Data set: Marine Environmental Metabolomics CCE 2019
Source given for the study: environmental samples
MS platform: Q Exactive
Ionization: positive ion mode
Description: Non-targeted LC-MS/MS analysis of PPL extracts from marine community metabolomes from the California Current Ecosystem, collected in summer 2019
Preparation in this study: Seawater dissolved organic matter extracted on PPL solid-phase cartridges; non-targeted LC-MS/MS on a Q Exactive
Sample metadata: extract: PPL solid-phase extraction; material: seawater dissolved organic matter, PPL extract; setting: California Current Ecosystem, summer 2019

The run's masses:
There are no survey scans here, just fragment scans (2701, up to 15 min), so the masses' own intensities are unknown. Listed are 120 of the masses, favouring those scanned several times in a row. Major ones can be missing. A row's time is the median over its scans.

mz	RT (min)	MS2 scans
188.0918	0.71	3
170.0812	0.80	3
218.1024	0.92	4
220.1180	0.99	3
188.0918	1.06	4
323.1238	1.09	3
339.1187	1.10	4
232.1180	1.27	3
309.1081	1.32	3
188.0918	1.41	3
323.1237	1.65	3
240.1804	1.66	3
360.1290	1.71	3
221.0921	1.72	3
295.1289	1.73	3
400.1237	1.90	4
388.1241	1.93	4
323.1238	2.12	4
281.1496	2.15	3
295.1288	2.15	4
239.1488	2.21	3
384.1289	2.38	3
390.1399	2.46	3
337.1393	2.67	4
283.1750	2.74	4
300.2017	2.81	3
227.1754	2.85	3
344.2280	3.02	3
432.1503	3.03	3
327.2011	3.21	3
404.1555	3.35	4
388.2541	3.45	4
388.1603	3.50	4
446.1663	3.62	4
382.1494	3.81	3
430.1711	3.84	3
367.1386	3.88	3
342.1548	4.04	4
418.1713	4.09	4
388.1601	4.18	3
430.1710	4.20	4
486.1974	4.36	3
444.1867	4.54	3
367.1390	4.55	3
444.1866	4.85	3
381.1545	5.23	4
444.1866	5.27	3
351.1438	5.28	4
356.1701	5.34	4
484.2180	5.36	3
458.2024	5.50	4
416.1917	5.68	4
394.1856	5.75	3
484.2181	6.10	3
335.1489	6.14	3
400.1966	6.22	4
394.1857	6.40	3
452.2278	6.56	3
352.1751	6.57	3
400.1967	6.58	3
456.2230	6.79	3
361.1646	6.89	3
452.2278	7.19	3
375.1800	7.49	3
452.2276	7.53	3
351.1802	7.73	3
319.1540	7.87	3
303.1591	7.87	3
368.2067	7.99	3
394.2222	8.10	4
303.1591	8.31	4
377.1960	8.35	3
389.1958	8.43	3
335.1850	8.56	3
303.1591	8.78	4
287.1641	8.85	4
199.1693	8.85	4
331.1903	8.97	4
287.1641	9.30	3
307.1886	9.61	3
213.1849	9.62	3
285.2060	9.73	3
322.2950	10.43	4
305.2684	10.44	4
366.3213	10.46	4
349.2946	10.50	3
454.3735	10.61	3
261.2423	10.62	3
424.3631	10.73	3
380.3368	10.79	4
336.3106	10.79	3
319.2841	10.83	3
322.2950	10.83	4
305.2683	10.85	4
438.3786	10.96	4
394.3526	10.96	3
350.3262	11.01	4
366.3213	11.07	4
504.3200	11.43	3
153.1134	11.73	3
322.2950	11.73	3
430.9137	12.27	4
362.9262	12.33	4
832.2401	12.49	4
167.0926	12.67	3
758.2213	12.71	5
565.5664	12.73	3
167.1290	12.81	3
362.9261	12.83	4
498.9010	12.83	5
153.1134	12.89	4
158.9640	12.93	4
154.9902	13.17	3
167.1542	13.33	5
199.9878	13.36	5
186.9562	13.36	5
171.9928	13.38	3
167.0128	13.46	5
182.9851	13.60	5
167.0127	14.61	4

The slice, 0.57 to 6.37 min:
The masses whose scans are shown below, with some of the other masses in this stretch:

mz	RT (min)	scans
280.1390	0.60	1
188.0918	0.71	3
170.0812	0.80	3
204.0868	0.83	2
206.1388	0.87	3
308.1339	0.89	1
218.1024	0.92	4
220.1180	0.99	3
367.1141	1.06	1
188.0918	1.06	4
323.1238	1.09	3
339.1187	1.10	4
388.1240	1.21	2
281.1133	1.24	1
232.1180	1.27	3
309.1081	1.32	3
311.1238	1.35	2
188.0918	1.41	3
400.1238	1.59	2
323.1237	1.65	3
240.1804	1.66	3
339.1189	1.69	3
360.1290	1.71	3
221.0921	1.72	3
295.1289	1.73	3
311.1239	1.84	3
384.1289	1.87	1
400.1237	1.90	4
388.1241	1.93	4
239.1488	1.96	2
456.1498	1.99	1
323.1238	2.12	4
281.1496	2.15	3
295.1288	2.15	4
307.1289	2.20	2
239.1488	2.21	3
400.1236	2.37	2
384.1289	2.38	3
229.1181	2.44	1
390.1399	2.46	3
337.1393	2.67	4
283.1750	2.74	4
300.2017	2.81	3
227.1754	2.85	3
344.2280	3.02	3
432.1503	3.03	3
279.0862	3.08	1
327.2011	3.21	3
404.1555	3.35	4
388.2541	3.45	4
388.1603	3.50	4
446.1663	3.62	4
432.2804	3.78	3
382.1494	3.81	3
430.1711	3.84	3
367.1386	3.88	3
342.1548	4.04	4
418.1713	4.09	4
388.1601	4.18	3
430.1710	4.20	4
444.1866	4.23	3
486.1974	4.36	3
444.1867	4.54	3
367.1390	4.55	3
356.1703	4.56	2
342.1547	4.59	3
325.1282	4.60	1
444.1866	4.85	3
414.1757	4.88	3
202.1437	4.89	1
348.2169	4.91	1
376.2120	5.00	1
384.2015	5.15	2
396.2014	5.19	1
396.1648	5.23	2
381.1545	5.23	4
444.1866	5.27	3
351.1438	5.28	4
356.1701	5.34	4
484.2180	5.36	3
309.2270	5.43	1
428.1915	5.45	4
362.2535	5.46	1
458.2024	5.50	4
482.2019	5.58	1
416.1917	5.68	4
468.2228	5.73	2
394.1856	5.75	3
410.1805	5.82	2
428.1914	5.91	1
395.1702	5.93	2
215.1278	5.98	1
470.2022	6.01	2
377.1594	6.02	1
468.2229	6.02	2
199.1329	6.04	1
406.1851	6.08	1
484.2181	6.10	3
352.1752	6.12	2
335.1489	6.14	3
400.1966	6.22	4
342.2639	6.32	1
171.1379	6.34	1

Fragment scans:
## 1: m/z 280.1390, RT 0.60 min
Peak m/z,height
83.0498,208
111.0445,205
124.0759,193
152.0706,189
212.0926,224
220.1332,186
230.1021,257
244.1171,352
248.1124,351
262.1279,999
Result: C11H22NO7+; most likely C11H21NO7 as [M+H]+. No structure assigned. (p = 0.82).
Annotated peaks:
230.1021 = C10H16NO5+
212.0926 = C10H14NO4+
152.0706 = C8H10NO2+
124.0759 = C7H10NO+
111.0445 = C6H7O2+
83.0498 = C5H7O+

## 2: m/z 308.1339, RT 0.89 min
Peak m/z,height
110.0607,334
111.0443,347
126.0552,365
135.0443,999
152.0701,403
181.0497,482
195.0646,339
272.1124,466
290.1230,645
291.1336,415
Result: C12H22NO8+; most likely C12H21NO8 as [M+H]+. No structure assigned. (p = 0.95).
Annotated peaks:
195.0646 = C10H11O4+
181.0497 = C9H9O4+
152.0701 = C8H10NO2+
135.0443 = C8H7O2+
126.0552 = C6H8NO2+
111.0443 = C6H7O2+
110.0607 = C6H8NO+

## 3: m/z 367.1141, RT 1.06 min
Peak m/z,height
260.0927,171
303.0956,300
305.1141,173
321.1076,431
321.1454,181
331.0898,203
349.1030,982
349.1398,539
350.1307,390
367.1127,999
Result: Composition C16H19N2O8+; not identified further. (p = 0.94).
Annotated peaks:
367.1127 = C16H19N2O8+ precursor
349.1030 = C16H17N2O7+ loss of H2O
305.1141 = C15H17N2O5+ loss of CH2O3
303.0956 = C12H17NO8+•
260.0927 = C14H14NO4+

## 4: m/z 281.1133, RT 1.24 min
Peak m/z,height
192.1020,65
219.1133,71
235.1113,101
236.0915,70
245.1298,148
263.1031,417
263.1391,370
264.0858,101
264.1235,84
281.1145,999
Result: Composition C13H17N2O5+; not identified further. (p = 0.99).
Annotated peaks:
281.1145 = C13H17N2O5+ precursor
263.1031 = C13H15N2O4+ loss of H2O
236.0915 = C12H14NO4+ loss of CH3NO
219.1133 = C12H15N2O2+ loss of CH2O3
192.1020 = C11H14NO2+ loss of C2H3NO3

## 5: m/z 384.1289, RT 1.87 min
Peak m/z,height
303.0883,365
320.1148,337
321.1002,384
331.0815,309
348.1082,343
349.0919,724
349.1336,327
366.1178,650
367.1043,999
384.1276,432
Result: Composition C17H22NO9+; not identified further. (p = 0.90).
Annotated peaks:
384.1276 = C17H22NO9+ precursor
367.1043 = C17H19O9+ loss of NH3
349.0919 = C17H17O8+ loss of H2O + NH3
348.1082 = C17H18NO7+ loss of 2 H2O
331.0815 = C17H15O7+ loss of 2 H2O + NH3

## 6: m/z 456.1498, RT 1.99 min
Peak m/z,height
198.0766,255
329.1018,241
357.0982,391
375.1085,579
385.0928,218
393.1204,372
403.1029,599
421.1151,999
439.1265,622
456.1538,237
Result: Composition C20H26NO11+; not identified further. (p = 0.98).
Annotated peaks:
456.1538 = C20H26NO11+ precursor
421.1151 = C20H21O10+ loss of H2O + NH3
403.1029 = C20H19O9+ loss of 2 H2O + NH3
385.0928 = C20H17O8+
375.1085 = C19H19O8+
357.0982 = C19H17O7+
329.1018 = C18H17O6+
198.0766 = C9H12NO4+

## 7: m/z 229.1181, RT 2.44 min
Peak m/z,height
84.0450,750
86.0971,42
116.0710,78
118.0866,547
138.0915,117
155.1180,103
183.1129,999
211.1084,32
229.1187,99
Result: [M+H]+ of C10H16N2O4. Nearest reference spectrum Pyroglutamylvaline, CC(C)C(NC(=O)C1CCC(=O)N1)C(=O)O; the fit is partial, so an isomer is as likely. (Organic acids and derivatives > Carboxylic acids and derivatives).
Annotated peaks:
229.1187 = C10H17N2O4+ precursor
211.1084 = C10H15N2O3+ loss of H2O
183.1129 = C9H15N2O2+ loss of CH2O2
155.1180 = C8H15N2O+ loss of C2H2O3
138.0915 = C8H12NO+ loss of C2H5NO3
118.0866 = C5H12NO2+
116.0710 = C5H10NO2+
86.0971 = C5H12N+
84.0450 = C4H6NO+

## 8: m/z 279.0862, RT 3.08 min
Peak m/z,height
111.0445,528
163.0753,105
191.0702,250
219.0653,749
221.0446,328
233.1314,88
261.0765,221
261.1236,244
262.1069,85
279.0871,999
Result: Composition C14H15O6+; not identified further. (p = 1.00).
Annotated peaks:
279.0871 = C14H15O6+ precursor
261.0765 = C14H13O5+ loss of H2O
221.0446 = C11H9O5+ loss of C3H6O
219.0653 = C12H11O4+ loss of C2H4O2
191.0702 = C11H11O3+ loss of C3H4O3
163.0753 = C10H11O2+
111.0445 = C6H7O2+

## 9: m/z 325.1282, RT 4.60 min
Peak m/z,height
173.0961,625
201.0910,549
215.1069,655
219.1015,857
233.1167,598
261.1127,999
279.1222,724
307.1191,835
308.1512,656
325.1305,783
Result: Composition C16H21O7+; not identified further. (p = 1.00).
Annotated peaks:
325.1305 = C16H21O7+ precursor
307.1191 = C16H19O6+ loss of H2O
261.1127 = C15H17O4+ loss of CH2O2 + H2O
219.1015 = C13H15O3+
215.1069 = C14H15O2+
201.0910 = C13H13O2+
173.0961 = C12H13O+

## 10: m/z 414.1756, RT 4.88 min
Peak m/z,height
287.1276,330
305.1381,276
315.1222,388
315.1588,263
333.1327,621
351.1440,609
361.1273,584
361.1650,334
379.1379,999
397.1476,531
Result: C19H28NO9+; most likely C19H24O9 as [M+NH4]+. No structure assigned.

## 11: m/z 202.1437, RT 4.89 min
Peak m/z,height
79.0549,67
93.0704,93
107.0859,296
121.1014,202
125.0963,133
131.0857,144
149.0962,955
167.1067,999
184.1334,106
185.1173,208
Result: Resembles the [M+NH4]+ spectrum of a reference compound (CC(C)(O)C1CC=C(CCO)C(O)C1, m/z 218.1751); the precursor differs by -CH4. Ion C10H20NO3+, neutral C10H16O3. The link is tentative.
Annotated peaks:
167.1067 = C10H15O2+ loss of H2O + NH3
149.0962 = C10H13O+ loss of 2 H2O + NH3
131.0857 = C10H11+
125.0963 = C8H13O+ loss of C2H7NO2
121.1014 = C9H13+
107.0859 = C8H11+
93.0704 = C7H9+
79.0549 = C6H7+

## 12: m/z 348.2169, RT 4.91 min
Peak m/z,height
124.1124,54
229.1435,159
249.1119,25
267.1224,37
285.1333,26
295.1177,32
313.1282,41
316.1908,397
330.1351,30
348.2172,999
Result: C20H30NO4+; most likely C20H29NO4 as [M+H]+. No structure assigned. (p = 0.84).
Annotated peaks:
348.2172 = C20H30NO4+ precursor
316.1908 = C19H26NO3+ loss of CH4O
249.1119 = C14H17O4+ loss of C6H13N
229.1435 = C12H21O4+
124.1124 = C8H14N+

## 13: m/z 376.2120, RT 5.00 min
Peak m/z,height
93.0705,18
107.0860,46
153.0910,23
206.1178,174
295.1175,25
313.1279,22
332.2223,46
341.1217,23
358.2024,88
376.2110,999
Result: C21H30NO5+; most likely C21H29NO5 as [M+H]+. No structure assigned. (p = 0.75).
Annotated peaks:
376.2110 = C21H30NO5+ precursor
358.2024 = C21H28NO4+ loss of H2O
332.2223 = C20H30NO3+ loss of CO2
206.1178 = C12H16NO2+
153.0910 = C9H13O2+
107.0860 = C8H11+
93.0705 = C7H9+

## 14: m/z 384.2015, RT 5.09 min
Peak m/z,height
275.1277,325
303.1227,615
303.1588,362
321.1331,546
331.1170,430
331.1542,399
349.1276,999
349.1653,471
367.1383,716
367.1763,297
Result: C19H30NO7+; most likely C19H26O7 as [M+NH4]+. No structure assigned. (p = 0.99).
Annotated peaks:
367.1763 = C19H27O7+ loss of NH3
349.1653 = C19H25O6+ loss of H2O + NH3
331.1542 = C19H23O5+ loss of 2 H2O + NH3
321.1331 = C17H21O6+
303.1588 = C18H23O4+
303.1227 = C17H19O5+
275.1277 = C16H19O4+

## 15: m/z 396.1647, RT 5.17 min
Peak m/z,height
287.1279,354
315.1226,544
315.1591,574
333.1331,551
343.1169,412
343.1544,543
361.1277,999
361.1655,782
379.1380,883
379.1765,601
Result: C19H26NO8+; most likely C19H22O8 as [M+NH4]+. No structure assigned. (p = 0.90).
Annotated peaks:
333.1331 = C18H21O6+ loss of CH5NO2
315.1226 = C18H19O5+
287.1279 = C17H19O4+

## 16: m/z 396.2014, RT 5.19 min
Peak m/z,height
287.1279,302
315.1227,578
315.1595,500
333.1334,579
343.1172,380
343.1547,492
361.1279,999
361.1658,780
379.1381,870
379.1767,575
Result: C20H30NO7+; most likely C20H26O7 as [M+NH4]+. No structure assigned. (p = 0.99).
Annotated peaks:
379.1767 = C20H27O7+ loss of NH3
361.1658 = C20H25O6+ loss of H2O + NH3
343.1547 = C20H23O5+ loss of 2 H2O + NH3
333.1334 = C18H21O6+
315.1595 = C19H23O4+
315.1227 = C18H19O5+
287.1279 = C17H19O4+

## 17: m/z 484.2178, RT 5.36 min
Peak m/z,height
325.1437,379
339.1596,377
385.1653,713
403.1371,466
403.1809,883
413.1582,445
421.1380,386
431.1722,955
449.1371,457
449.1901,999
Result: Best ion formula, uncertain: C23H34NO10+. A better scan would help confirm this. (p = 0.77).
Annotated peaks:
431.1722 = C23H27O8+ loss of 2 H2O + NH3
385.1653 = C22H25O6+
339.1596 = C21H23O4+
325.1437 = C20H21O4+

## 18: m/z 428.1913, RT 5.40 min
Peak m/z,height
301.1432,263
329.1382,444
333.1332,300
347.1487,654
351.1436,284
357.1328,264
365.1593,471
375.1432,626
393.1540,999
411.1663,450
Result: C20H30NO9+; most likely C20H26O9 as [M+NH4]+. No structure assigned. (p = 0.99).
Annotated peaks:
411.1663 = C20H27O9+ loss of NH3
365.1593 = C19H25O7+ loss of CH5NO2
351.1436 = C18H23O7+ loss of C2H7NO2
347.1487 = C19H23O6+
333.1332 = C18H21O6+
329.1382 = C19H21O5+
301.1432 = C18H21O4+

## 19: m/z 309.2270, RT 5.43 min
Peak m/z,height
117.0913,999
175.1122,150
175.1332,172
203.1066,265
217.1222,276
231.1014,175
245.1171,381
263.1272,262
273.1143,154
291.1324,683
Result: C15H33O6+; most likely C15H32O6 as [M+H]+. No structure assigned. Much of the strong signal is not assigned to this ion.

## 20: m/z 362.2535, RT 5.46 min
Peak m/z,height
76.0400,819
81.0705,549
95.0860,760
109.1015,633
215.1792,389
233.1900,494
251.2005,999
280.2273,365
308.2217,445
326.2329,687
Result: C18H36NO6+; most likely C18H35NO6 as [M+H]+. No structure assigned. (p = 0.97).
Candidates for C18H35NO6 [M+H]+, with the chance of each:
16% O=C(O)CNC(=O)CCCCCCCC(O)C(O)CCCCCCO (in silico)
84% other
Annotated peaks:
326.2329 = C18H32NO4+ loss of 2 H2O
308.2217 = C18H30NO3+ loss of 3 H2O
280.2273 = C17H30NO2+
251.2005 = C16H27O2+
233.1900 = C16H25O+
215.1792 = C16H23+
109.1015 = C8H13+
95.0860 = C7H11+
81.0705 = C6H9+
76.0400 = C2H6NO2+

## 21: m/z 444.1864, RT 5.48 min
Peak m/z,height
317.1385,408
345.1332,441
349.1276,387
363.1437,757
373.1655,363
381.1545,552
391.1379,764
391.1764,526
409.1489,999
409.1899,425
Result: C20H30NO10+; most likely C20H26O10 as [M+NH4]+. No structure assigned. (p = 0.95).
Annotated peaks:
381.1545 = C19H25O8+ loss of CH5NO2
363.1437 = C19H23O7+
345.1332 = C19H21O6+
317.1385 = C18H21O5+

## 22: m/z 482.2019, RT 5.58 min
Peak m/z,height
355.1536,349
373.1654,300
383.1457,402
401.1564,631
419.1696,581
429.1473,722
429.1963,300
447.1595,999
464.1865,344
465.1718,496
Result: Composition C23H32NO10+; not identified further.

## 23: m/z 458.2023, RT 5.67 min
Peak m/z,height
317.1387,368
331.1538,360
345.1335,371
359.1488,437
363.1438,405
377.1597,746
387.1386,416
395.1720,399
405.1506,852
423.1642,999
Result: C21H32NO10+; most likely C21H28O10 as [M+NH4]+. No structure assigned. (p = 0.97).
Annotated peaks:
395.1720 = C20H27O8+ loss of CH5NO2
377.1597 = C20H25O7+
363.1438 = C19H23O7+
359.1488 = C20H23O6+
345.1335 = C19H21O6+
331.1538 = C19H23O5+
317.1387 = C18H21O5+

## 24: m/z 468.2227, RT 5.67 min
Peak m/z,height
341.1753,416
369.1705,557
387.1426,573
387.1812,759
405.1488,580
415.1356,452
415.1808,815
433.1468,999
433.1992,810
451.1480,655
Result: Composition C23H34NO9+; not identified further. A better scan would help confirm this.

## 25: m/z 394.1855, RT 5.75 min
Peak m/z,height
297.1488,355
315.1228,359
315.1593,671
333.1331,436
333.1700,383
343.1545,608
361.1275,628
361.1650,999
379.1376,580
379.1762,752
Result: Best ion formula, uncertain: C20H28NO7+. (p = 0.80).
Annotated peaks:
333.1700 = C19H25O5+ loss of CH3NO2
333.1331 = C18H21O6+ loss of C2H7NO
315.1593 = C19H23O4+ loss of CH5NO3
315.1228 = C18H19O5+
297.1488 = C19H21O3+

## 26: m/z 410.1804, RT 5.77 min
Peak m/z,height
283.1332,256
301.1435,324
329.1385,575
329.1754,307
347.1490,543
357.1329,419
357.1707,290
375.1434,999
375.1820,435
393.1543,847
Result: C20H28NO8+; most likely C20H24O8 as [M+NH4]+. No structure assigned. (p = 0.95).
Annotated peaks:
393.1543 = C20H25O8+ loss of NH3
347.1490 = C19H23O6+ loss of CH5NO2
329.1385 = C19H21O5+
301.1435 = C18H21O4+
283.1332 = C18H19O3+

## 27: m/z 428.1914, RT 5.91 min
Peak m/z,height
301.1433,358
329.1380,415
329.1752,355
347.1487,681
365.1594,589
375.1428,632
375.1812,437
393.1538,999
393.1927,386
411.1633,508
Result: C20H30NO9+; most likely C20H26O9 as [M+NH4]+. No structure assigned. (p = 0.96).
Annotated peaks:
365.1594 = C19H25O7+ loss of CH5NO2
347.1487 = C19H23O6+
301.1433 = C18H21O4+

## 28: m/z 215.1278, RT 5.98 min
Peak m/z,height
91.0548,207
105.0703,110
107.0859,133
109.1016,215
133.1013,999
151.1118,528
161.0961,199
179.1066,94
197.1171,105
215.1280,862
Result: C11H18O4, [M+H]+: 2-Undecenedioic acid or an isomer (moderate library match). O=C(O)C=CCCCCCCCC(=O)O. (Fatty Acyls).
Annotated peaks:
215.1280 = C11H19O4+ precursor
151.1118 = C10H15O+ loss of CH2O2 + H2O
133.1013 = C10H13+
109.1016 = C8H13+
107.0859 = C8H11+
105.0703 = C8H9+
91.0548 = C7H7+

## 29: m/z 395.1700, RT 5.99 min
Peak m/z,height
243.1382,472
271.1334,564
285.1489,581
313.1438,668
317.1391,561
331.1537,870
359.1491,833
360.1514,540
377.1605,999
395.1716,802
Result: C20H27O8+; most likely C20H26O8 as [M+H]+. No structure assigned. (p = 0.87).
Annotated peaks:
395.1716 = C20H27O8+ precursor
377.1605 = C20H25O7+ loss of H2O
359.1491 = C20H23O6+ loss of 2 H2O
317.1391 = C18H21O5+ loss of C2H6O3
313.1438 = C19H21O4+
285.1489 = C18H21O3+
271.1334 = C17H19O3+
243.1382 = C16H19O2+

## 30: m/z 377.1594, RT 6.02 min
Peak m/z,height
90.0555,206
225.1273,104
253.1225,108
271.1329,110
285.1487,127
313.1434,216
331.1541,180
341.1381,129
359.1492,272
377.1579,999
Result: Neutral losses: H2O to 359.1492, 2 H2O to 341.1381, CH2O2 to 331.1541, CH2O2 + H2O to 313.1434. Small ions: 90.0555 C3H8NO2+.

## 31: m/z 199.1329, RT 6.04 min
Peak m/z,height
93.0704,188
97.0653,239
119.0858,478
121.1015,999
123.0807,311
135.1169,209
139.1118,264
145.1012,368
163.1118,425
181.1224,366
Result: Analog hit: 7-methylidene-10-oxo-4-propan-2-ylundec-5-enoic acid | C=C(C=CC(CCC(=O)O)C(C)C)CCC(C)=O | [M+H]+ | delta -54.0470 | -C4H6. Formula C11H18O3, [M+H]+. The formula is firmer than the structure.
Annotated peaks:
181.1224 = C11H17O2+ loss of H2O
163.1118 = C11H15O+ loss of 2 H2O
145.1012 = C11H13+ loss of 3 H2O
139.1118 = C9H15O+ loss of C2H4O2
135.1169 = C10H15+ loss of CH2O2 + H2O
123.0807 = C8H11O+ loss of C3H8O2
121.1015 = C9H13+ loss of C2H6O3
119.0858 = C9H11+
97.0653 = C6H9O+
93.0704 = C7H9+

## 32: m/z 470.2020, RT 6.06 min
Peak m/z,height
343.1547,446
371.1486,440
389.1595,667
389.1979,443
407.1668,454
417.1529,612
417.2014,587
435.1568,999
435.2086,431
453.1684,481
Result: Composition C22H32NO10+; not identified further. (p = 1.00).
Annotated peaks:
417.2014 = C19H31NO9+•
389.1595 = C21H25O7+
371.1486 = C21H23O6+
343.1547 = C20H23O5+

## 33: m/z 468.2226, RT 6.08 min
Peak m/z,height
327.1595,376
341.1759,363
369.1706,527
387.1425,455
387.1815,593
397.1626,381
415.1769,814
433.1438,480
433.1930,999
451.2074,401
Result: Composition C23H34NO9+; not identified further. (p = 0.99).
Annotated peaks:
415.1769 = C23H27O7+ loss of 2 H2O + NH3
387.1815 = C22H27O6+
369.1706 = C22H25O5+
341.1759 = C21H25O4+
327.1595 = C20H23O4+

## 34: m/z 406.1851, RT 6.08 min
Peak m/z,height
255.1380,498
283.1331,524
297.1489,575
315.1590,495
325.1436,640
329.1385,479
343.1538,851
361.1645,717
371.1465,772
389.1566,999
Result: Best ion formula, uncertain: C21H28NO7+. Another ion of the same compound would help confirm this. (p = 0.57).
Annotated peaks:
361.1645 = C20H25O6+ loss of CH3NO
343.1538 = C20H23O5+ loss of CH5NO2
329.1385 = C19H21O5+ loss of C2H7NO2
325.1436 = C20H21O4+
315.1590 = C19H23O4+ loss of C2H5NO3
297.1489 = C19H21O3+
283.1331 = C18H19O3+
255.1380 = C17H19O2+

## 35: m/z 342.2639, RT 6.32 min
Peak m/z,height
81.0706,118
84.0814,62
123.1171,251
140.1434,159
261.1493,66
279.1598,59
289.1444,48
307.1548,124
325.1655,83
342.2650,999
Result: Composition C19H36NO4+; not identified further. (p = 1.00). Class: Fatty Acyls.
Annotated peaks:
342.2650 = C19H36NO4+ precursor
140.1434 = C9H18N+
123.1171 = C9H15+
84.0814 = C5H10N+
81.0706 = C6H9+

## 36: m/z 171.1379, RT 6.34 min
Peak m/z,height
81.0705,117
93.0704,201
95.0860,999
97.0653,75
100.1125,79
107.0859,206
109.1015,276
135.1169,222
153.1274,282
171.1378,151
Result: C10H19O2+; most likely C10H18O2 as [M+H]+. No structure assigned. (p = 0.99).
Candidates for C10H18O2 [M+H]+, with the chance of each:
18% 3-propan-2-ylheptane-2,6-dione, CC(=O)CCC(C(C)=O)C(C)C
8% delta-Decalactone, CCCCCC1CCCC(=O)O1
4% decane-2,9-dione, CC(=O)CCCCCCC(C)=O
70% other
Annotated peaks:
171.1378 = C10H19O2+ precursor
153.1274 = C10H17O+ loss of H2O
135.1169 = C10H15+ loss of 2 H2O
109.1015 = C8H13+ loss of C2H6O2
107.0859 = C8H11+
97.0653 = C6H9O+ loss of C4H10O
95.0860 = C7H11+ loss of C3H8O2
93.0704 = C7H9+
81.0705 = C6H9+ loss of C4H10O2

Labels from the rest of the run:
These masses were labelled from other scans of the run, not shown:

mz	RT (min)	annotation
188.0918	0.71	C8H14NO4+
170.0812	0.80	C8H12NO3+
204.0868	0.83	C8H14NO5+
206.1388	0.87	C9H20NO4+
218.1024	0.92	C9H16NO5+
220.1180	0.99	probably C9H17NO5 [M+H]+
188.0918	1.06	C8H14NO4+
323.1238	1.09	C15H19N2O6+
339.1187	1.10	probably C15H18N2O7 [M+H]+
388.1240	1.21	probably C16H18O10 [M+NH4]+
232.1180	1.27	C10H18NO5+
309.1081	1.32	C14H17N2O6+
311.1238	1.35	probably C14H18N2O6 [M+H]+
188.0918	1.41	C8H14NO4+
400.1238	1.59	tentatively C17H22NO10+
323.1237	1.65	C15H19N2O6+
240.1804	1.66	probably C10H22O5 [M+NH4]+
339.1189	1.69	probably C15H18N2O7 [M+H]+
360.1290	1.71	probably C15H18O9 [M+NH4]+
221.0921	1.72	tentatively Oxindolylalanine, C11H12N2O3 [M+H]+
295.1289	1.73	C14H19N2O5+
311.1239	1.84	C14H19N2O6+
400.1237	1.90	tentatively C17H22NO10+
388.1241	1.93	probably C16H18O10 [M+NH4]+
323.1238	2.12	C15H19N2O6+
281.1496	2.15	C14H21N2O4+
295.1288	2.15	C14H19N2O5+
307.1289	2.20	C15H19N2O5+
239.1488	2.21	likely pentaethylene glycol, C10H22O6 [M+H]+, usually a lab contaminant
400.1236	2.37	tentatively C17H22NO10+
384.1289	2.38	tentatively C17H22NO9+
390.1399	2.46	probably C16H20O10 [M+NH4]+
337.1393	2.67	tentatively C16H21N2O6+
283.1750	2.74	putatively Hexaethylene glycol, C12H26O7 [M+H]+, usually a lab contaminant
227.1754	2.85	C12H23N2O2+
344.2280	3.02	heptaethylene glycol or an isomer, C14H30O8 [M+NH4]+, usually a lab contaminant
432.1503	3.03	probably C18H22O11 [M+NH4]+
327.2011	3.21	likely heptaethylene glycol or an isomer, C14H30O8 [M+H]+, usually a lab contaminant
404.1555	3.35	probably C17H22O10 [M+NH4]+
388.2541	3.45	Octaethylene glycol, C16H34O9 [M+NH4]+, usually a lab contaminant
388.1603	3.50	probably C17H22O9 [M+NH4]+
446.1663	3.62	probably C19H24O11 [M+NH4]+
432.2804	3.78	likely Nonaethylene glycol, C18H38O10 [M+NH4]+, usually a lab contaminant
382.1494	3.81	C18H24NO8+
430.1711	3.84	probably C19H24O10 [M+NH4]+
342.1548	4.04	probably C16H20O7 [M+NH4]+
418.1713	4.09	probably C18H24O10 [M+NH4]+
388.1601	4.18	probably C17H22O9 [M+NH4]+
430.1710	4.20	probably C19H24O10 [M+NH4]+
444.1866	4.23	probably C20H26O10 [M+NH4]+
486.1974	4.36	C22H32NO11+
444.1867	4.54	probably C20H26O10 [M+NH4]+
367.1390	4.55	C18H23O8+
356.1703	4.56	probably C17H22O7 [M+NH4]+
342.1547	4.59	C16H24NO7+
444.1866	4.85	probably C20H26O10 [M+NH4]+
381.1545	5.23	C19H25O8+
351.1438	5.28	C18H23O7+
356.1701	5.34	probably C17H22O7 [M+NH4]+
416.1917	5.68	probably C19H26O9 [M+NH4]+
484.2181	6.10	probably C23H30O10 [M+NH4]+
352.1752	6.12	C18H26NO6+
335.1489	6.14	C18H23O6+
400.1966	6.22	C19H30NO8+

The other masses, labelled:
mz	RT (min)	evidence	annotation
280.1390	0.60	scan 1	probably C11H21NO7 [M+H]+
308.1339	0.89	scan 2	probably C12H21NO8 [M+H]+
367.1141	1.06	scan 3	C16H19N2O8+
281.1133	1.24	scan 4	C13H17N2O5+
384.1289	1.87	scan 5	C17H22NO9+
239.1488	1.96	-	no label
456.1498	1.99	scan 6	C20H26NO11+
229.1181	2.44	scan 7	tentatively Pyroglutamylvaline or an isomer, C10H16N2O4 [M+H]+
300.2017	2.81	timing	probably [M+NH4]+ of the molecule that gives 283.1750 (putatively Hexaethylene glycol), usually a lab contaminant
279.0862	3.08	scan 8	C14H15O6+
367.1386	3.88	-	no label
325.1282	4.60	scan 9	C16H21O7+
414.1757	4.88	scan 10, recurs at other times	probably C19H24O9 [M+NH4]+ (perhaps background, or a peak's tail)
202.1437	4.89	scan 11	probably C10H16O3 [M+NH4]+
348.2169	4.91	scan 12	probably C20H29NO4 [M+H]+
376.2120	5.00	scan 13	probably C21H29NO5 [M+H]+
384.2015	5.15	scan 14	probably C19H26O7 [M+NH4]+
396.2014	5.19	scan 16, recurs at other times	probably C20H26O7 [M+NH4]+ (perhaps background, or a peak's tail)
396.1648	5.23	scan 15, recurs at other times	probably C19H22O8 [M+NH4]+ (perhaps background, or a peak's tail)
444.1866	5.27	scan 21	probably C20H26O10 [M+NH4]+
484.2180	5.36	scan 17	tentatively C23H34NO10+
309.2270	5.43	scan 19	probably C15H32O6 [M+H]+ (the spectrum may be mixed)
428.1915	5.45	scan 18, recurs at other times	probably C20H26O9 [M+NH4]+ (perhaps background, or a peak's tail)
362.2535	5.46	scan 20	probably C18H35NO6 [M+H]+
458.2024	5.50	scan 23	probably C21H28O10 [M+NH4]+
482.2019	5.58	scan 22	probably C23H32NO10+
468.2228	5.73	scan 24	probably C23H34NO9+
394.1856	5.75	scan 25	tentatively C20H28NO7+
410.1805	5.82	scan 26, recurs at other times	probably C20H24O8 [M+NH4]+ (perhaps background, or a peak's tail)
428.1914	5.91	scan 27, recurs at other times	probably C20H26O9 [M+NH4]+ (perhaps background, or a peak's tail)
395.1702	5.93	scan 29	probably C20H26O8 [M+H]+
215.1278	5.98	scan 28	tentatively 2-Undecenedioic acid or an isomer, C11H18O4 [M+H]+
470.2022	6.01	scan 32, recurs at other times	C22H32NO10+ (perhaps background, or a peak's tail)
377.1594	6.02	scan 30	no label
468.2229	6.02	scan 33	C23H34NO9+
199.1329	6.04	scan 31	probably C11H18O3 [M+H]+
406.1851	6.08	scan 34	tentatively C21H28NO7+
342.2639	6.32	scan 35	C19H36NO4+
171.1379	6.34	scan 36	probably C10H18O2 [M+H]+

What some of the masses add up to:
- At 2.74 min, 2 masses probably come from one molecule, putatively Hexaethylene glycol (C12H26O7), usually a lab contaminant: 283.1750 [M+H]+ and 300.2017 [M+NH4]+.